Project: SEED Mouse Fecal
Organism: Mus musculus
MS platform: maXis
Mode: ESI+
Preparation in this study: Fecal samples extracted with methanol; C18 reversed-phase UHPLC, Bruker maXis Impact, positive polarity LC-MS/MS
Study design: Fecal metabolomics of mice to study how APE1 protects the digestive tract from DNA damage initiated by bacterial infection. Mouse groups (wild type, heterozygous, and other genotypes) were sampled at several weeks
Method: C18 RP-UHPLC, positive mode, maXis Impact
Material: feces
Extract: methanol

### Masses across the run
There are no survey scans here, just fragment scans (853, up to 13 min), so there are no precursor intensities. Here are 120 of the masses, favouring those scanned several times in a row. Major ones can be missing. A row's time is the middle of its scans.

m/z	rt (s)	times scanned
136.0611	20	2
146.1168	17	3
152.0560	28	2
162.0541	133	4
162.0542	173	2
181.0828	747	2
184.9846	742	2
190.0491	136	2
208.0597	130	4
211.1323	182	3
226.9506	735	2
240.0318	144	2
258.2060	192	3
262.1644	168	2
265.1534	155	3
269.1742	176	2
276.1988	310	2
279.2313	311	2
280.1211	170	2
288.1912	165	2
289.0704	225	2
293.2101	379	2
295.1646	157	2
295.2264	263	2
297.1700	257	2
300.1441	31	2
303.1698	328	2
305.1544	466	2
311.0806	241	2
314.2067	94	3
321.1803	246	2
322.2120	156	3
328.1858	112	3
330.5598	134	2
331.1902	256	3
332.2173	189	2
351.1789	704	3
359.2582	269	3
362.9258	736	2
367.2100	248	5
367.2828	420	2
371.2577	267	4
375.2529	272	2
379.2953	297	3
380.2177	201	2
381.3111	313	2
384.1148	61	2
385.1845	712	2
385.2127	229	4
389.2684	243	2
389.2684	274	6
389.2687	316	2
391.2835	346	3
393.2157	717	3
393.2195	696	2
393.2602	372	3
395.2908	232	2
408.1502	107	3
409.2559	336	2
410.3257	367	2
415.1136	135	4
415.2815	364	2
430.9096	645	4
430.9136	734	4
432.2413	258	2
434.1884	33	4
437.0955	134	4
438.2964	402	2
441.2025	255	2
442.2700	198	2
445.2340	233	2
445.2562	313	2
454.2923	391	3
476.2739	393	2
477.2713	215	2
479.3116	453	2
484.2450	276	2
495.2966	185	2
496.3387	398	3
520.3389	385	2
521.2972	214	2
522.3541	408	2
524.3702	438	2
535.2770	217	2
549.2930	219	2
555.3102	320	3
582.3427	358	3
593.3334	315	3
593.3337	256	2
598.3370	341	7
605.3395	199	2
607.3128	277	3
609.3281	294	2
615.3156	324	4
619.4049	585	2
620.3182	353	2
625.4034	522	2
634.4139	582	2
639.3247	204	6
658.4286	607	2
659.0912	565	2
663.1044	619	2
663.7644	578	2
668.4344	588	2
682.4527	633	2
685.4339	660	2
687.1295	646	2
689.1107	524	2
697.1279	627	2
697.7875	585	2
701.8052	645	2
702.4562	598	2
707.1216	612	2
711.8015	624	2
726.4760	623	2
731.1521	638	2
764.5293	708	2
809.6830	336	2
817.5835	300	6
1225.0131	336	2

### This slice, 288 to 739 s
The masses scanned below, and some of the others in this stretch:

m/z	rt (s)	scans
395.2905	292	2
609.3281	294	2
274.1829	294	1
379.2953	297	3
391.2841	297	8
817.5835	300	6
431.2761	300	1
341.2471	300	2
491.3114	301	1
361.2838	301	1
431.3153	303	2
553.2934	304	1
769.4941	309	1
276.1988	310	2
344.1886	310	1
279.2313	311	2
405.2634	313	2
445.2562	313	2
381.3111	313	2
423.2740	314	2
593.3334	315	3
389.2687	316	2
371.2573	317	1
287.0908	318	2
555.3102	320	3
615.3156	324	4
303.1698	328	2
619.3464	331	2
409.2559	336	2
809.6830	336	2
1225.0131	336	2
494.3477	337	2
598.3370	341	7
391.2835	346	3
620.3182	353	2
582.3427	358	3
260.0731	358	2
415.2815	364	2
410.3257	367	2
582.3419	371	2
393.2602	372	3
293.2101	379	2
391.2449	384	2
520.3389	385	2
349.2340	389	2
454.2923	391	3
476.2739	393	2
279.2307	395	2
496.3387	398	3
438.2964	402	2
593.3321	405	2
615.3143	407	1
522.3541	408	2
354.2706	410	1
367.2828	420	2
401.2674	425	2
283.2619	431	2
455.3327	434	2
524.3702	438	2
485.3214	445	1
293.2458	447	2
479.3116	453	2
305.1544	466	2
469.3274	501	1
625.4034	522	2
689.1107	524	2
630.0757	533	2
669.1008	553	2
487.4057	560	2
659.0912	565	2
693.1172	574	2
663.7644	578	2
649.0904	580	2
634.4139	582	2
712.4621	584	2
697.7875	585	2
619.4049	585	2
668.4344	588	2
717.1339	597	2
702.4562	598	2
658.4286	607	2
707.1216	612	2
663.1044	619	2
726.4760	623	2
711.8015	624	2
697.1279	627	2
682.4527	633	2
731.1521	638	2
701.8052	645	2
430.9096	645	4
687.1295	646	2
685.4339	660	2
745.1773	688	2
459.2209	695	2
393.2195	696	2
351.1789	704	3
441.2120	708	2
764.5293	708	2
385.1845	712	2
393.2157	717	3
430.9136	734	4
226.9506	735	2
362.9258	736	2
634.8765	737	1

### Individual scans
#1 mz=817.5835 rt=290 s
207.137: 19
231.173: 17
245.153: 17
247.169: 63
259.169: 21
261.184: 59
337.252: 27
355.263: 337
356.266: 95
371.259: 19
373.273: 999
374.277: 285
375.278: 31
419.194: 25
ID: Ion formula C48H81O10+; adduct and structure open. Likely class: Steroids and steroid derivatives.
Peak formulas, by exact mass: 373.273 = C24H37O3+; 355.263 = C24H35O2+; 261.184 = C17H25O2+; 247.169 = C16H23O2+

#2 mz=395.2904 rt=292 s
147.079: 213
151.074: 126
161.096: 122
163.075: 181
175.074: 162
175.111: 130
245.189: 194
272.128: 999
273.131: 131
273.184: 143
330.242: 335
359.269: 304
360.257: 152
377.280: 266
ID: Likely formula C22H38N2O4 ([M+H]+, ion C22H39N2O4+). This scan alone may not settle the call.
Peak formulas, by exact mass: 377.280 = C22H37N2O3+ loss of H2O; 359.269 = C22H35N2O2+ loss of 2 H2O; 330.242 = C21H32NO2+; 245.189 = C17H25O+; 175.111 = C12H15O+; 175.074 = C11H11O2+; 163.075 = C10H11O2+; 161.096 = C11H13O+; 151.074 = C9H11O2+; 147.079 = C10H11O+

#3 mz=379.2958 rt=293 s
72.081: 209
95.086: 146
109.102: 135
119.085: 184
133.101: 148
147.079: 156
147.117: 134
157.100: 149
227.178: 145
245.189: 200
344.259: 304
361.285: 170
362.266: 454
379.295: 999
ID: Ion formula C22H39N2O3+; adduct and structure open.
Peak formulas, by exact mass: 379.295 = C22H39N2O3+ precursor; 362.266 = C22H36NO3+ loss of NH3; 361.285 = C22H37N2O2+ loss of H2O; 344.259 = C22H34NO2+ loss of H2O + NH3; 245.189 = C17H25O+; 157.100 = C12H13+; 147.117 = C11H15+; 147.079 = C10H11O+; 133.101 = C10H13+; 119.085 = C9H11+; 95.086 = C7H11+; 72.081 = C4H10N+

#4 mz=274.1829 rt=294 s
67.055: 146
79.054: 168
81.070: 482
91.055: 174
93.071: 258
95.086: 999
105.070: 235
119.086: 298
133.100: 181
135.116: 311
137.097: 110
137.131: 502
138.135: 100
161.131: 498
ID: Ion formula probably C14H28NO2S+.
Peak formulas, by exact mass: 161.131 = C12H17+; 137.131 = C10H17+; 135.116 = C10H15+; 133.100 = C10H13+; 119.086 = C9H11+; 105.070 = C8H9+; 95.086 = C7H11+; 91.055 = C7H7+; 81.070 = C6H9+; 79.054 = C6H7+; 67.055 = C5H7+

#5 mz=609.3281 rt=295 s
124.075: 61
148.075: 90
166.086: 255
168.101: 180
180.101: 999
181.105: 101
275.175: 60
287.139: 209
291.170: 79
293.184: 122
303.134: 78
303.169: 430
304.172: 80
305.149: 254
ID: Likely formula C33H44N4O7 ([M+H]+, ion C33H45N4O7+).
Structure candidates for C33H44N4O7 [M+H]+, most likely first: CCC1=C(C)C(Cc2[nH]c(Cc3[nH]c(CC4NC(=O)C(C)=C4CCO)c(C)c3CCC(=O)O)c(CCC(=O)O)c2C)NC1=O 15%; other 85%
Peak formulas, by exact mass: 305.149 = C16H21N2O4+; 303.169 = C17H23N2O3+; 303.134 = C16H19N2O4+; 293.184 = C16H25N2O3+; 291.170 = C16H23N2O3+; 287.139 = C16H19N2O3+; 275.175 = C16H23N2O2+; 180.101 = C10H14NO2+; 168.101 = C9H14NO2+; 166.086 = C9H12NO2+; 148.075 = C9H10NO+; 124.075 = C7H10NO+

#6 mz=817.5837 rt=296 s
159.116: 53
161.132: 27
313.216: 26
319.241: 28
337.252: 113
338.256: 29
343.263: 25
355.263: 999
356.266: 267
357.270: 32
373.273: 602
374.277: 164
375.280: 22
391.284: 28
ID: Ion formula C48H81O10+; adduct and structure open. Likely class: Steroids and steroid derivatives.
Peak formulas, by exact mass: 373.273 = C24H37O3+; 355.263 = C24H35O2+; 337.252 = C24H33O+; 159.116 = C12H15+

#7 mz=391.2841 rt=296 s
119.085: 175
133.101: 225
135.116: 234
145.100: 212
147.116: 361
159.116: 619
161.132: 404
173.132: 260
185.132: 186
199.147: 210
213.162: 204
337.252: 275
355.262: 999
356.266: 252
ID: Likely formula C24H38O4 ([M+H]+, ion C24H39O4+).
Structure candidates, most likely first: CC(CCC(=O)O)C1CCC2C3CC(=O)C4CC(O)CCC4(C)C3CCC12C as [M+H]+ 16%; 3beta,7beta-Dihydroxychol-5-en-24-oic Acid, CC(CCC(=O)O)C1CCC2C3C(O)C=C4CC(O)CCC4(C)C3CCC12C as [M+H]+ 6%; Muricholic acid, CC(CCC(=O)O)C1CCC2C3C(O)C(O)C4CC(O)CCC4(C)C3CCC12C as [M+H-H2O]+ 4%; 12alpha-hydroxy-3-oxo-5beta-cholan-24-oate, CC(CCC(=O)O)C1CCC2C3CCC4CC(=O)CCC4(C)C3CC(O)C12C as [M+H]+ 4%; other 70%
Peak formulas, by exact mass: 355.262 = C24H35O2+ loss of 2 H2O; 337.252 = C24H33O+ loss of 3 H2O; 213.162 = C16H21+; 199.147 = C15H19+; 185.132 = C14H17+; 173.132 = C13H17+; 161.132 = C12H17+; 159.116 = C12H15+; 147.116 = C11H15+; 145.100 = C11H13+; 135.116 = C10H15+; 133.101 = C10H13+; 119.085 = C9H11+

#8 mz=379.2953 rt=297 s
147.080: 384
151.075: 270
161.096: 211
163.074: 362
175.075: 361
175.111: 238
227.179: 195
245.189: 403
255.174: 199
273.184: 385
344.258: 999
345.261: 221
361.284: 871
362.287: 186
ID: Likely formula C22H38N2O3 ([M+H]+, ion C22H39N2O3+).
Peak formulas, by exact mass: 361.284 = C22H37N2O2+ loss of H2O; 344.258 = C22H34NO2+ loss of H2O + NH3; 245.189 = C17H25O+; 175.111 = C12H15O+; 175.075 = C11H11O2+; 163.074 = C10H11O2+; 161.096 = C11H13O+; 151.075 = C9H11O2+; 147.080 = C10H11O+

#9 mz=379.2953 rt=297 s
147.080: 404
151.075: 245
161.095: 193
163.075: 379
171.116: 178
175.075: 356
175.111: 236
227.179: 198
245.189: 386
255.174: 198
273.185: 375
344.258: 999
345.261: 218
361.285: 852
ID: Likely formula C22H38N2O3 ([M+H]+, ion C22H39N2O3+).
Peak formulas, by exact mass: 361.285 = C22H37N2O2+ loss of H2O; 344.258 = C22H34NO2+ loss of H2O + NH3; 245.189 = C17H25O+; 175.111 = C12H15O+; 175.075 = C11H11O2+; 171.116 = C13H15+; 163.075 = C10H11O2+; 161.095 = C11H13O+; 151.075 = C9H11O2+; 147.080 = C10H11O+

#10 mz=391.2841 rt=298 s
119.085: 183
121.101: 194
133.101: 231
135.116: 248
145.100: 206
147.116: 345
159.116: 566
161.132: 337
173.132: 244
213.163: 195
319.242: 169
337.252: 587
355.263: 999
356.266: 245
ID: Likely formula C24H38O4 ([M+H]+, ion C24H39O4+).
Structure candidates, most likely first: CC(CCC(=O)O)C1CCC2C3CC(=O)C4CC(O)CCC4(C)C3CCC12C as [M+H]+ 16%; 3beta,7beta-Dihydroxychol-5-en-24-oic Acid, CC(CCC(=O)O)C1CCC2C3C(O)C=C4CC(O)CCC4(C)C3CCC12C as [M+H]+ 6%; Muricholic acid, CC(CCC(=O)O)C1CCC2C3C(O)C(O)C4CC(O)CCC4(C)C3CCC12C as [M+H-H2O]+ 4%; 12alpha-hydroxy-3-oxo-5beta-cholan-24-oate, CC(CCC(=O)O)C1CCC2C3CCC4CC(=O)CCC4(C)C3CC(O)C12C as [M+H]+ 4%; other 70%
Peak formulas, by exact mass: 355.263 = C24H35O2+ loss of 2 H2O; 337.252 = C24H33O+ loss of 3 H2O; 319.242 = C24H31+; 213.163 = C16H21+; 173.132 = C13H17+; 161.132 = C12H17+; 159.116 = C12H15+; 147.116 = C11H15+; 145.100 = C11H13+; 135.116 = C10H15+; 133.101 = C10H13+; 121.101 = C9H13+; 119.085 = C9H11+

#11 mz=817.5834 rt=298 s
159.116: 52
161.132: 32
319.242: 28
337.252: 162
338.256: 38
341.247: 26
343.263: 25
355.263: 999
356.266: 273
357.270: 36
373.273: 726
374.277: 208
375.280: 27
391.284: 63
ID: Ion formula C48H81O10+; adduct and structure open.
Peak formulas, by exact mass: 391.284 = C24H39O4+; 373.273 = C24H37O3+; 355.263 = C24H35O2+; 337.252 = C24H33O+; 159.116 = C12H15+

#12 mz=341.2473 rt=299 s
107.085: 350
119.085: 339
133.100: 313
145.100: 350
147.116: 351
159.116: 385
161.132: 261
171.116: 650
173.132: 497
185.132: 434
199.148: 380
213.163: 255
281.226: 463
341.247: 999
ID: Ion formula C23H33O2+; adduct and structure open.
Peak formulas, by exact mass: 341.247 = C23H33O2+ precursor; 281.226 = C21H29+ loss of C2H4O2; 213.163 = C16H21+; 199.148 = C15H19+; 185.132 = C14H17+; 173.132 = C13H17+; 171.116 = C13H15+; 161.132 = C12H17+; 159.116 = C12H15+; 147.116 = C11H15+; 145.100 = C11H13+; 133.100 = C10H13+; 119.085 = C9H11+; 107.085 = C8H11+

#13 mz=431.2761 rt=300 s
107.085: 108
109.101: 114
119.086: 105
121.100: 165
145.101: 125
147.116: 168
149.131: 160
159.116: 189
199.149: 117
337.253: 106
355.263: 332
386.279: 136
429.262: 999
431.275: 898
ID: Ion formula C24H40NaO5+; adduct and structure open.
Peak formulas, by exact mass: 431.275 = C24H40NaO5+ precursor; 386.279 = C23H39NaO3+•; 355.263 = C24H35O2+; 337.253 = C24H33O+; 159.116 = C12H15+; 149.131 = C11H17+; 147.116 = C11H15+; 145.101 = C11H13+; 121.100 = C9H13+; 119.086 = C9H11+; 109.101 = C8H13+; 107.085 = C8H11+

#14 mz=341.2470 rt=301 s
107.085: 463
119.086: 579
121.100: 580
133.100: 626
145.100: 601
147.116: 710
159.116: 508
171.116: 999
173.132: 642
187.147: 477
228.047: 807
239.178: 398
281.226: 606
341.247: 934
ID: Likely formula C23H36O4 ([M+H-2H2O]+, ion C23H33O2+).
Structure candidates for C23H36O4 [M+H-2H2O]+, most likely first: CC(CC(=O)O)C1C=CC2C3C(O)CC4CC(O)CCC4(C)C3CCC12C (in silico) 8%; CC(CC(=O)O)C1CCC2=C3CCC4CC(O)CCC4(C)C3CC(O)C21C (in silico) 3%; other 89%
Peak formulas, by exact mass: 341.247 = C23H33O2+ precursor; 281.226 = C21H29+ loss of C2H4O2; 239.178 = C18H23+; 187.147 = C14H19+; 173.132 = C13H17+; 171.116 = C13H15+; 159.116 = C12H15+; 147.116 = C11H15+; 145.100 = C11H13+; 133.100 = C10H13+; 121.100 = C9H13+; 119.086 = C9H11+; 107.085 = C8H11+

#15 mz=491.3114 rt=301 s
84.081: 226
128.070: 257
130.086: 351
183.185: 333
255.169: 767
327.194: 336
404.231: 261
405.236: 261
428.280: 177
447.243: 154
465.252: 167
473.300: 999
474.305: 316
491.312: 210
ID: Ion formula probably C27H43N2O6+. This scan alone may not settle the call.
Peak formulas, by exact mass: 491.312 = C27H43N2O6+ precursor; 473.300 = C27H41N2O5+ loss of H2O; 428.280 = C26H38NO4+ loss of CH5NO2; 405.236 = C22H33N2O5+ loss of C5H10O; 327.194 = C21H27O3+; 255.169 = C13H23N2O3+; 183.185 = C11H23N2+; 130.086 = C6H12NO2+; 128.070 = C6H10NO2+; 84.081 = C5H10N+

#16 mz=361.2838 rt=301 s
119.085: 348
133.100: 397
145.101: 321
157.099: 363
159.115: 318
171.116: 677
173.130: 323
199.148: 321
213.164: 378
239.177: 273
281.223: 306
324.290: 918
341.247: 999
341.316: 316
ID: Comes out with scan 8, and the two masses fit one molecule, C22H38N2O3, as [M+H]+ there and [M+H-H2O]+ here. So this ion is probably C22H37N2O2+.
Peak formulas, by exact mass: 281.223 = C21H29+; 213.164 = C16H21+; 199.148 = C15H19+; 173.130 = C13H17+; 171.116 = C13H15+; 159.115 = C12H15+; 145.101 = C11H13+; 133.100 = C10H13+; 119.085 = C9H11+

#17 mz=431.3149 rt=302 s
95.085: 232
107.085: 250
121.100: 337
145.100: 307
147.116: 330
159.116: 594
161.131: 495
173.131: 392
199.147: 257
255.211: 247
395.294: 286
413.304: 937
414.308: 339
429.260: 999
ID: Ion formula C27H43O4+; adduct and structure open.
Peak formulas, by exact mass: 413.304 = C27H41O3+ loss of H2O; 395.294 = C27H39O2+ loss of 2 H2O; 255.211 = C19H27+; 199.147 = C15H19+; 173.131 = C13H17+; 161.131 = C12H17+; 159.116 = C12H15+; 147.116 = C11H15+; 145.100 = C11H13+; 121.100 = C9H13+; 107.085 = C8H11+; 95.085 = C7H11+

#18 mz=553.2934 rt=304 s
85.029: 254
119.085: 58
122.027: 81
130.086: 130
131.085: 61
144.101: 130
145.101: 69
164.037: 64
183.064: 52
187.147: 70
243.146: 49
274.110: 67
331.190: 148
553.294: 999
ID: Low-mass fragments fit 145.101 C11H13+, 131.085 C10H11+, 119.085 C9H11+, 85.029 C4H5O2+. Formula: undetermined. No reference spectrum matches.

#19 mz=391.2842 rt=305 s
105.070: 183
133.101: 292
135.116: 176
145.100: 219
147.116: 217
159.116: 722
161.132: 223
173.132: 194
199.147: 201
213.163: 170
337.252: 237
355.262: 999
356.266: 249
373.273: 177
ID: Ion formula C24H39O4+; adduct and structure open.
Peak formulas, by exact mass: 373.273 = C24H37O3+ loss of H2O; 355.262 = C24H35O2+ loss of 2 H2O; 337.252 = C24H33O+ loss of 3 H2O; 213.163 = C16H21+; 199.147 = C15H19+; 173.132 = C13H17+; 161.132 = C12H17+; 159.116 = C12H15+; 147.116 = C11H15+; 145.100 = C11H13+; 135.116 = C10H15+; 133.101 = C10H13+; 105.070 = C8H9+

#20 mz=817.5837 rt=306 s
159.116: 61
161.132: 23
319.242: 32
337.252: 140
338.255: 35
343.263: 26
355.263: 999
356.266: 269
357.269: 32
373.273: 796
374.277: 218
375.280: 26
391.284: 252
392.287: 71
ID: Ion formula C48H81O10+; adduct and structure open.
Peak formulas, by exact mass: 391.284 = C24H39O4+; 373.273 = C24H37O3+; 355.263 = C24H35O2+; 337.252 = C24H33O+; 159.116 = C12H15+

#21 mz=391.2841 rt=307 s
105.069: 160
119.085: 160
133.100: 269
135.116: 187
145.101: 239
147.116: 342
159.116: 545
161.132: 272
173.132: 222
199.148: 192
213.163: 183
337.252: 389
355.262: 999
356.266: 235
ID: Ion formula C24H39O4+; adduct and structure open.
Peak formulas, by exact mass: 355.262 = C24H35O2+ loss of 2 H2O; 337.252 = C24H33O+ loss of 3 H2O; 213.163 = C16H21+; 199.148 = C15H19+; 173.132 = C13H17+; 161.132 = C12H17+; 159.116 = C12H15+; 147.116 = C11H15+; 145.101 = C11H13+; 135.116 = C10H15+; 133.100 = C10H13+; 119.085 = C9H11+; 105.069 = C8H9+

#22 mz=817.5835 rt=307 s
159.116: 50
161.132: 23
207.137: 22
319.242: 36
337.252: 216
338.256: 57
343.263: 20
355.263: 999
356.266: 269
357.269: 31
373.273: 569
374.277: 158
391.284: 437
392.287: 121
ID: Ion formula C48H81O10+; adduct and structure open.
Peak formulas, by exact mass: 391.284 = C24H39O4+; 373.273 = C24H37O3+; 355.263 = C24H35O2+; 337.252 = C24H33O+; 159.116 = C12H15+

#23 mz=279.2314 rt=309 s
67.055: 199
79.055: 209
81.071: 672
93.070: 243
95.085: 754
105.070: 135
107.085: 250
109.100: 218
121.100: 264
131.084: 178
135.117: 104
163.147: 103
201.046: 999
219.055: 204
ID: Ion formula C18H31O2+; adduct and structure open.
Peak formulas, by exact mass: 163.147 = C12H19+; 135.117 = C10H15+; 131.084 = C10H11+; 121.100 = C9H13+; 109.100 = C8H13+; 107.085 = C8H11+; 105.070 = C8H9+; 95.085 = C7H11+; 93.070 = C7H9+; 81.071 = C6H9+; 79.055 = C6H7+

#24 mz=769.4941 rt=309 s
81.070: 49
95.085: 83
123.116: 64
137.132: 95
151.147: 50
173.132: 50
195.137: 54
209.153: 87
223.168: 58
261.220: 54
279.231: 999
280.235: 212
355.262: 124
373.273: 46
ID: Low-mass fragments fit 173.132 C13H17+, 151.147 C11H19+, 137.132 C10H17+, 123.116 C9H15+, 95.085 C7H11+. Formula: undetermined. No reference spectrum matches.

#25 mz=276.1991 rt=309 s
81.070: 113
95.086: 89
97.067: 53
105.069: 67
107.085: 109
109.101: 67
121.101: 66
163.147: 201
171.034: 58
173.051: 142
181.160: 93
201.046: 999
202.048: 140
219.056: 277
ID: Formula: undetermined. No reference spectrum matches.

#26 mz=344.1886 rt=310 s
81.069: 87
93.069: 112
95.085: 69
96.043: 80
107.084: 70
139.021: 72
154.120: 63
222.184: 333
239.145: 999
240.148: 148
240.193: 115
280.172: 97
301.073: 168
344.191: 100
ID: Ion formula probably C17H30NO4S+.
Peak formulas, by exact mass: 344.191 = C17H30NO4S+ precursor; 280.172 = C16H26NOS+ loss of CH2O2 + H2O; 240.193 = C14H26NO2+; 239.145 = C14H23OS+; 222.184 = C14H24NO+; 139.021 = C7H7OS+; 107.084 = C8H11+; 96.043 = C5H6NO+; 95.085 = C7H11+; 93.069 = C7H9+; 81.069 = C6H9+

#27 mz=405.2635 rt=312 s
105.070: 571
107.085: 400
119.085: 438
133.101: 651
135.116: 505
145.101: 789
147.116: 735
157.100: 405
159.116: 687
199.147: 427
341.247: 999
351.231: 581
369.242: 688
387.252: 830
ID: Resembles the [M+H]+ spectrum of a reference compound (COC(=O)CCC(C)C1CCC2C3C(=O)C(O)C4CC(O)CCC4(C)C3CCC12C, m/z 421.2949); the precursor differs by -CH4. Formula C24H36O5, [M+H]+. Treat the relationship as a lead only.
Peak formulas, by exact mass: 387.252 = C24H35O4+ loss of H2O; 369.242 = C24H33O3+ loss of 2 H2O; 351.231 = C24H31O2+ loss of 3 H2O; 341.247 = C23H33O2+ loss of CH2O2 + H2O; 199.147 = C15H19+; 159.116 = C12H15+; 157.100 = C12H13+; 147.116 = C11H15+; 145.101 = C11H13+; 135.116 = C10H15+; 133.101 = C10H13+; 119.085 = C9H11+; 107.085 = C8H11+; 105.070 = C8H9+

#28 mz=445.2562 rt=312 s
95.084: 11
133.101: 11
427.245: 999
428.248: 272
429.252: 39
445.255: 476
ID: Likely formula C24H38O6 ([M+Na]+, ion C24H38NaO6+).
Peak formulas, by exact mass: 445.255 = C24H38NaO6+ precursor; 427.245 = C24H36NaO5+ loss of H2O

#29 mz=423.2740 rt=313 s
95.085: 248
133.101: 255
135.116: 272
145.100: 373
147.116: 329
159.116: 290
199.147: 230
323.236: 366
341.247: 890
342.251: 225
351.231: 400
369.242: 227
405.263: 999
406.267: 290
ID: Comes out with scan 28, and the two masses fit one molecule, C24H38O6, as [M+Na]+ there and [M+H]+ here. The ion is then C24H39O6+.
Peak formulas, by exact mass: 405.263 = C24H37O5+ loss of H2O; 369.242 = C24H33O3+ loss of 3 H2O; 351.231 = C24H31O2+; 341.247 = C23H33O2+; 199.147 = C15H19+; 159.116 = C12H15+; 147.116 = C11H15+; 145.100 = C11H13+; 135.116 = C10H15+; 133.101 = C10H13+; 95.085 = C7H11+

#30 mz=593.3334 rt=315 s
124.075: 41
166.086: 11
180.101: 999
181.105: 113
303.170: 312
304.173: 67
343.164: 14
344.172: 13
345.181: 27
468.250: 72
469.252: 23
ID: Tentatively Urobilinogen, CCC1=C(C)C(Cc2[nH]c(Cc3[nH]c(CC4NC(=O)C(C)=C4CC)c(C)c3CCC(=O)O)c(CCC(=O)O)c2C)NC1=O (C33H44N4O6, [M+H]+). Likely class: Tetrapyrroles and derivatives.
Structure candidates for C33H44N4O6 [M+H]+, most likely first: Urobilinogen, CCC1=C(C)C(Cc2[nH]c(Cc3[nH]c(CC4NC(=O)C(C)=C4CC)c(C)c3CCC(=O)O)c(CCC(=O)O)c2C)NC1=O 65%; CCC1=C(C)C(Cc2[nH]c(Cc3[nH]c(CC4NC(=O)C(CC)=C4C)c(C)c3CCC(=O)O)c(CCC(=O)O)c2C)NC1=O 6%; other 29%
Peak formulas, by exact mass: 303.170 = C17H23N2O3+; 180.101 = C10H14NO2+; 124.075 = C7H10NO+

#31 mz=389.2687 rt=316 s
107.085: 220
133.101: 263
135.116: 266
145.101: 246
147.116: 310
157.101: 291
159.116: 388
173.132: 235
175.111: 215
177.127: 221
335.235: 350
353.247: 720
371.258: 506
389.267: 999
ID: Ion formula C24H37O4+; adduct and structure open. Likely class: Steroids and steroid derivatives.
Peak formulas, by exact mass: 389.267 = C24H37O4+ precursor; 371.258 = C24H35O3+ loss of H2O; 353.247 = C24H33O2+ loss of 2 H2O; 335.235 = C24H31O+ loss of 3 H2O; 177.127 = C12H17O+; 175.111 = C12H15O+; 173.132 = C13H17+; 159.116 = C12H15+; 157.101 = C12H13+; 147.116 = C11H15+; 145.101 = C11H13+; 135.116 = C10H15+; 133.101 = C10H13+; 107.085 = C8H11+

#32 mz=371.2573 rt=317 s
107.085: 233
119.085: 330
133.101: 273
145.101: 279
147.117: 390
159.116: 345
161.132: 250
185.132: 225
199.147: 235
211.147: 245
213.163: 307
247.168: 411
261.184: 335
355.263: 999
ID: Ion formula C24H35O3+; adduct and structure open.
Peak formulas, by exact mass: 261.184 = C17H25O2+; 247.168 = C16H23O2+; 213.163 = C16H21+; 211.147 = C16H19+; 199.147 = C15H19+; 185.132 = C14H17+; 161.132 = C12H17+; 159.116 = C12H15+; 147.117 = C11H15+; 145.101 = C11H13+; 133.101 = C10H13+; 119.085 = C9H11+; 107.085 = C8H11+

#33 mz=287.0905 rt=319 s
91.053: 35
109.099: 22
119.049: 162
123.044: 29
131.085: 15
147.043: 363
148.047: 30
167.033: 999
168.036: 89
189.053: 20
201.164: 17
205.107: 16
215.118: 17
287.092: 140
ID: Putatively Sakuranetin (C16H14O5, [M+H]+): c1cc(O)ccc1C1CC(=O)c2c(O)cc(OC)cc2O1.
Peak formulas, by exact mass: 287.092 = C16H15O5+ precursor; 189.053 = C11H9O3+ loss of C5H6O2; 167.033 = C8H7O4+; 147.043 = C9H7O2+; 123.044 = C7H7O2+; 119.049 = C8H7O+; 91.053 = C7H7+ benzyl/tropylium

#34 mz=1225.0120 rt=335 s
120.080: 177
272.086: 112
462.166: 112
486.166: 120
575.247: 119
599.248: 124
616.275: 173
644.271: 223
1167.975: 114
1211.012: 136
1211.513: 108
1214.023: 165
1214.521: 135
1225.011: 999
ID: Low-mass fragments fit 120.080 C8H10N+. Possible markers: 120.080 (phenylalanine immonium). Formula: undetermined. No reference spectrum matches.

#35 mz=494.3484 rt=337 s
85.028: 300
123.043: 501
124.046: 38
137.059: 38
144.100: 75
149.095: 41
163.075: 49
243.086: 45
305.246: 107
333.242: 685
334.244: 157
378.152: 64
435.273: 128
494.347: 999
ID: Level 3: CAR 21:4;O2 | C28H47NO6 | [M+H]+.
Peak formulas, by exact mass: 494.347 = C28H48NO6+ precursor; 435.273 = C25H39O6+ loss of C3H9N; 333.242 = C21H33O3+; 305.246 = C20H33O2+; 243.086 = C11H15O6+; 163.075 = C10H11O2+; 149.095 = C10H13O+; 144.100 = C7H14NO2+; 137.059 = C8H9O2+; 123.043 = C7H7O2+; 85.028 = C4H5O2+

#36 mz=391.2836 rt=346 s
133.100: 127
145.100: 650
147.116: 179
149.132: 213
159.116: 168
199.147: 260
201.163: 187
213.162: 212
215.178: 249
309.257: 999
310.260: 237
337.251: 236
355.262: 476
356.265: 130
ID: Putatively 12-Ketolithocholic acid (C24H38O4, [M+H]+): CC(CCC(=O)O)C1CCC2C3CCC4CC(O)CCC4(C)C3CC(=O)C12C.
Peak formulas, by exact mass: 355.262 = C24H35O2+ loss of 2 H2O; 337.251 = C24H33O+ loss of 3 H2O; 309.257 = C23H33+; 215.178 = C16H23+; 213.162 = C16H21+; 201.163 = C15H21+; 199.147 = C15H19+; 159.116 = C12H15+; 149.132 = C11H17+; 147.116 = C11H15+; 145.100 = C11H13+; 133.100 = C10H13+

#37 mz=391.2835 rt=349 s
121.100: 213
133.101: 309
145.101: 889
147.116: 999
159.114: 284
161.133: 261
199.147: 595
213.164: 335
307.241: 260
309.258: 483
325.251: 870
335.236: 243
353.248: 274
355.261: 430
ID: C24H38O4, [M+H]+: 12-Ketolithocholic acid or an isomer (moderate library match). CC(CCC(=O)O)C1CCC2C3CCC4CC(O)CCC4(C)C3CC(=O)C12C.
Peak formulas, by exact mass: 309.258 = C23H33+; 213.164 = C16H21+; 199.147 = C15H19+; 161.133 = C12H17+; 147.116 = C11H15+; 145.101 = C11H13+; 133.101 = C10H13+; 121.100 = C9H13+

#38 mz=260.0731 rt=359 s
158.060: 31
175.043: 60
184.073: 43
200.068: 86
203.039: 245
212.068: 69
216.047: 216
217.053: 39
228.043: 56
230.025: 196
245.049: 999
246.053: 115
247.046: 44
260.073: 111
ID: Ion formula C14H14NO2S+; adduct and structure open.
Peak formulas, by exact mass: 260.073 = C14H14NO2S+ precursor; 245.049 = C13H11NO2S+•; 230.025 = C12H8NO2S+ loss of C2H6; 216.047 = C12H10NOS+ loss of C2H4O; 212.068 = C13H10NO2+ loss of CH4S; 203.039 = C11H9NOS+•; 200.068 = C12H10NO2+ loss of C2H4S

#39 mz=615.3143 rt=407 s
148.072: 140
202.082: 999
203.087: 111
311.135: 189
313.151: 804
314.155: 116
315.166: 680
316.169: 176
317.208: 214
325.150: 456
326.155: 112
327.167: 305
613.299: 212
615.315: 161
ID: Tentatively Urobilinogen, CCC1=C(C)C(Cc2[nH]c(Cc3[nH]c(CC4NC(=O)C(C)=C4CC)c(C)c3CCC(=O)O)c(CCC(=O)O)c2C)NC1=O (C33H44N4O6, [M+Na]+). Likely class: Tetrapyrroles and derivatives.
Structure candidates for C33H44N4O6 [M+Na]+, most likely first: Urobilinogen, CCC1=C(C)C(Cc2[nH]c(Cc3[nH]c(CC4NC(=O)C(C)=C4CC)c(C)c3CCC(=O)O)c(CCC(=O)O)c2C)NC1=O 53%; CCC1=C(C)C(Cc2[nH]c(Cc3[nH]c(CC4NC(=O)C(CC)=C4C)c(C)c3CCC(=O)O)c(CCC(=O)O)c2C)NC1=O 16%; other 31%

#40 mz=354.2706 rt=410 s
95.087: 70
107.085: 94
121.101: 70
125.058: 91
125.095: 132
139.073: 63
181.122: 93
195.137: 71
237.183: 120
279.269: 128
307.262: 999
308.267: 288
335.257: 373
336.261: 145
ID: Ion formula probably C21H37O4+. What was isolated is the M+1 isotope of that ion.

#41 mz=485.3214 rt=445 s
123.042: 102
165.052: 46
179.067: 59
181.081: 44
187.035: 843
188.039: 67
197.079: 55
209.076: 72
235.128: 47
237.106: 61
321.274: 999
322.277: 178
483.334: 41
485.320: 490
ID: Ion formula probably C28H46NaO5+.
Peak formulas, by exact mass: 485.320 = C28H46NaO5+ precursor; 321.274 = C19H38NaO2+; 235.128 = C12H20NaO3+; 187.035 = C9H8NaO3+; 179.067 = C8H12NaO3+; 165.052 = C7H10NaO3+; 123.042 = C5H8NaO2+

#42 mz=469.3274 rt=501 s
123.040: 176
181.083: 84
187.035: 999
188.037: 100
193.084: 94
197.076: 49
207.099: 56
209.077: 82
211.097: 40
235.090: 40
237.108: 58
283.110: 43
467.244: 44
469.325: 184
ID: Ion formula probably C28H46NaO4+.
Peak formulas, by exact mass: 237.108 = C11H18NaO4+; 209.077 = C9H14NaO4+; 207.099 = C10H16NaO3+; 197.076 = C8H14NaO4+; 193.084 = C11H13O3+; 187.035 = C9H8NaO3+; 181.083 = C8H14NaO3+; 123.040 = C5H8NaO2+

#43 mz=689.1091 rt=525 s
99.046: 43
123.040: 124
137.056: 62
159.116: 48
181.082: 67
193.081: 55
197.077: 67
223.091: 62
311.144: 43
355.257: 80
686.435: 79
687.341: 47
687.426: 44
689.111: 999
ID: Low-mass fragments fit 159.116 C12H15+. Formula: undetermined. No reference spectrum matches.

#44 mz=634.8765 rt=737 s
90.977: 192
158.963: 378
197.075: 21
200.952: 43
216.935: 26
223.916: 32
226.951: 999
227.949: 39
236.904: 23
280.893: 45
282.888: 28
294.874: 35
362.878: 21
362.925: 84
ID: Reads as salt cluster ion.

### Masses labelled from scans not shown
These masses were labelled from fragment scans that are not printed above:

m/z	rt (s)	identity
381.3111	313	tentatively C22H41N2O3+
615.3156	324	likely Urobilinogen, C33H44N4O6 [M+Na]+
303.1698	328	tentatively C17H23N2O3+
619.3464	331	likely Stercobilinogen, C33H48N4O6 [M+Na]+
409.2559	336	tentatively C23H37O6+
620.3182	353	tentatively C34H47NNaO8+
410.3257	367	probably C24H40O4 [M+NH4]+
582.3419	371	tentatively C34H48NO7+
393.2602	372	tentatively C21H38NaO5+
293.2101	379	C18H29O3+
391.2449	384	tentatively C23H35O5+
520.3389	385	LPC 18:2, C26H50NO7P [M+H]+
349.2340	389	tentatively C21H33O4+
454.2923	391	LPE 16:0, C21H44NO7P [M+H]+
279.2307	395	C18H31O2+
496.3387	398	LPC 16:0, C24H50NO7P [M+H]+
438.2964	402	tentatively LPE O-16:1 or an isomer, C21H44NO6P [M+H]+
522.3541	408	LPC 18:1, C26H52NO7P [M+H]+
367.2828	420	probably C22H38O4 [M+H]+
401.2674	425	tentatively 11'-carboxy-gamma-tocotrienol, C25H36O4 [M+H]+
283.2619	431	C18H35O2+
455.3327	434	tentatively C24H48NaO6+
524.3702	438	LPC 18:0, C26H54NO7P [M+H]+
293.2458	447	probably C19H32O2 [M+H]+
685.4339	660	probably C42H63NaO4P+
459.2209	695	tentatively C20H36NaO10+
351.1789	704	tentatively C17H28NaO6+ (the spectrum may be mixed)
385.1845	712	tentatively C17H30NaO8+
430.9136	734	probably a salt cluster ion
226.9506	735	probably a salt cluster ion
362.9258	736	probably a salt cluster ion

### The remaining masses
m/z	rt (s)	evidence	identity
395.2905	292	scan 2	probably C22H38N2O4 [M+H]+
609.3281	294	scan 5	probably C33H44N4O7 [M+H]+
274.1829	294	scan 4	tentatively C14H28NO2S+
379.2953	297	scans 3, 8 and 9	probably C22H38N2O3 [M+H]+
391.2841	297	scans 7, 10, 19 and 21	probably C24H38O4 [M+H]+
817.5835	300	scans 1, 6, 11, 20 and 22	C48H81O10+
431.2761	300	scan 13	C24H40NaO5+
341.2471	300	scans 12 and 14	probably C23H36O4 [M+H-2H2O]+
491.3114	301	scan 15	tentatively C27H43N2O6+
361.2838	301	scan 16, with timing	probably [M+H-H2O]+ of the molecule that gives 379.2953 (C22H38N2O3)
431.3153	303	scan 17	C27H43O4+
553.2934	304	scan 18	not assigned
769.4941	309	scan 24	not assigned
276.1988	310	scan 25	not assigned
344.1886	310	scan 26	tentatively C17H30NO4S+
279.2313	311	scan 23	C18H31O2+
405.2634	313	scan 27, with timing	probably [M+H-H2O]+ of the molecule that gives 423.2740 (C24H38O6)
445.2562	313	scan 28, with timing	probably [M+Na]+ of the molecule that gives 423.2740 (C24H38O6)
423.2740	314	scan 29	probably C24H38O6 [M+H]+
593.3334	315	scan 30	tentatively Urobilinogen, C33H44N4O6 [M+H]+
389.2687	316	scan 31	C24H37O4+
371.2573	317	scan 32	C24H35O3+
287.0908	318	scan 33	putatively Sakuranetin, C16H14O5 [M+H]+
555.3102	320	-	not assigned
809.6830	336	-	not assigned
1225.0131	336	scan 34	not assigned
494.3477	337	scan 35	CAR 21:4;O2, C28H47NO6 [M+H]+
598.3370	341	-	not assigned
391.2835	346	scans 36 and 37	putatively 12-Ketolithocholic acid, C24H38O4 [M+H]+
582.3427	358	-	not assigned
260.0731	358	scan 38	C14H14NO2S+
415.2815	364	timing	probably [M+Na]+ of the molecule that gives 410.3257 (C24H40O4)
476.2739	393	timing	probably [M+Na]+ of the molecule that gives 454.2923 (LPE 16:0)
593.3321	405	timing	probably [M+H]+ of the molecule that gives 615.3143 (tentatively Urobilinogen)
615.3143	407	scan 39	tentatively Urobilinogen, C33H44N4O6 [M+Na]+
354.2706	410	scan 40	perhaps an isotope peak of C21H37O4+
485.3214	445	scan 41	tentatively C28H46NaO5+
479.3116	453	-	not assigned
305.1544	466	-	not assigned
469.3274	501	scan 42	tentatively C28H46NaO4+
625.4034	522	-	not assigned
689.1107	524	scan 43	not assigned
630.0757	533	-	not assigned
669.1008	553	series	likely an ethoxylated polymer, in a series with steps of C2H4O
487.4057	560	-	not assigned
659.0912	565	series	likely an ethoxylated polymer, in a series with steps of C2H4O
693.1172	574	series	likely an ethoxylated polymer, in a series with steps of C2H4O
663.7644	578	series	likely an ethoxylated polymer, in a series with steps of C2H4O
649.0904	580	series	likely an ethoxylated polymer, in a series with steps of C2H4O
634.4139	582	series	likely an ethoxylated polymer, in a series with steps of C2H4O
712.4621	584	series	likely an ethoxylated polymer, in a series with steps of C2H4O
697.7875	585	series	likely an ethoxylated polymer, in a series with steps of C2H4O
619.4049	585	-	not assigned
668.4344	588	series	likely an ethoxylated polymer, in a series with steps of C2H4O
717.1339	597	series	likely an ethoxylated polymer, in a series with steps of C2H4O
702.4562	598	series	likely an ethoxylated polymer, in a series with steps of C2H4O
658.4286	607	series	likely an ethoxylated polymer, in a series with steps of C2H4O
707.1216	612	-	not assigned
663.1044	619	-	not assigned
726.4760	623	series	likely an ethoxylated polymer, in a series with steps of C2H4O
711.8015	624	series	likely an ethoxylated polymer, in a series with steps of C2H4O
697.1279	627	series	likely an ethoxylated polymer, in a series with steps of C2H4O
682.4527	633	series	likely an ethoxylated polymer, in a series with steps of C2H4O
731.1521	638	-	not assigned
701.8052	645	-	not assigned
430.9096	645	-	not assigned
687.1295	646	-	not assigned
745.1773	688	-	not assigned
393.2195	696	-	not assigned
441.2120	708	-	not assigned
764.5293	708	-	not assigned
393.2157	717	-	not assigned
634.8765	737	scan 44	probably a salt cluster ion

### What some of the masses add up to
- At 297 s, 2 masses probably come from one molecule, C22H38N2O3: 379.2953 [M+H]+ and 361.2838 [M+H-H2O]+.
- At 314 s, 3 masses probably come from one molecule, C24H38O6: 423.2740 [M+H]+, 445.2562 [M+Na]+ and 405.2634 [M+H-H2O]+.
- At 367 s, 2 masses probably come from one molecule, C24H40O4: 410.3257 [M+NH4]+ and 415.2815 [M+Na]+.
- At 391 s, 2 masses probably come from one molecule, LPE 16:0 (C21H44NO7P): 454.2923 [M+H]+ and 476.2739 [M+Na]+.
- At 407 s, 2 masses probably come from one molecule, tentatively Urobilinogen (C33H44N4O6): 615.3143 [M+Na]+ and 593.3321 [M+H]+.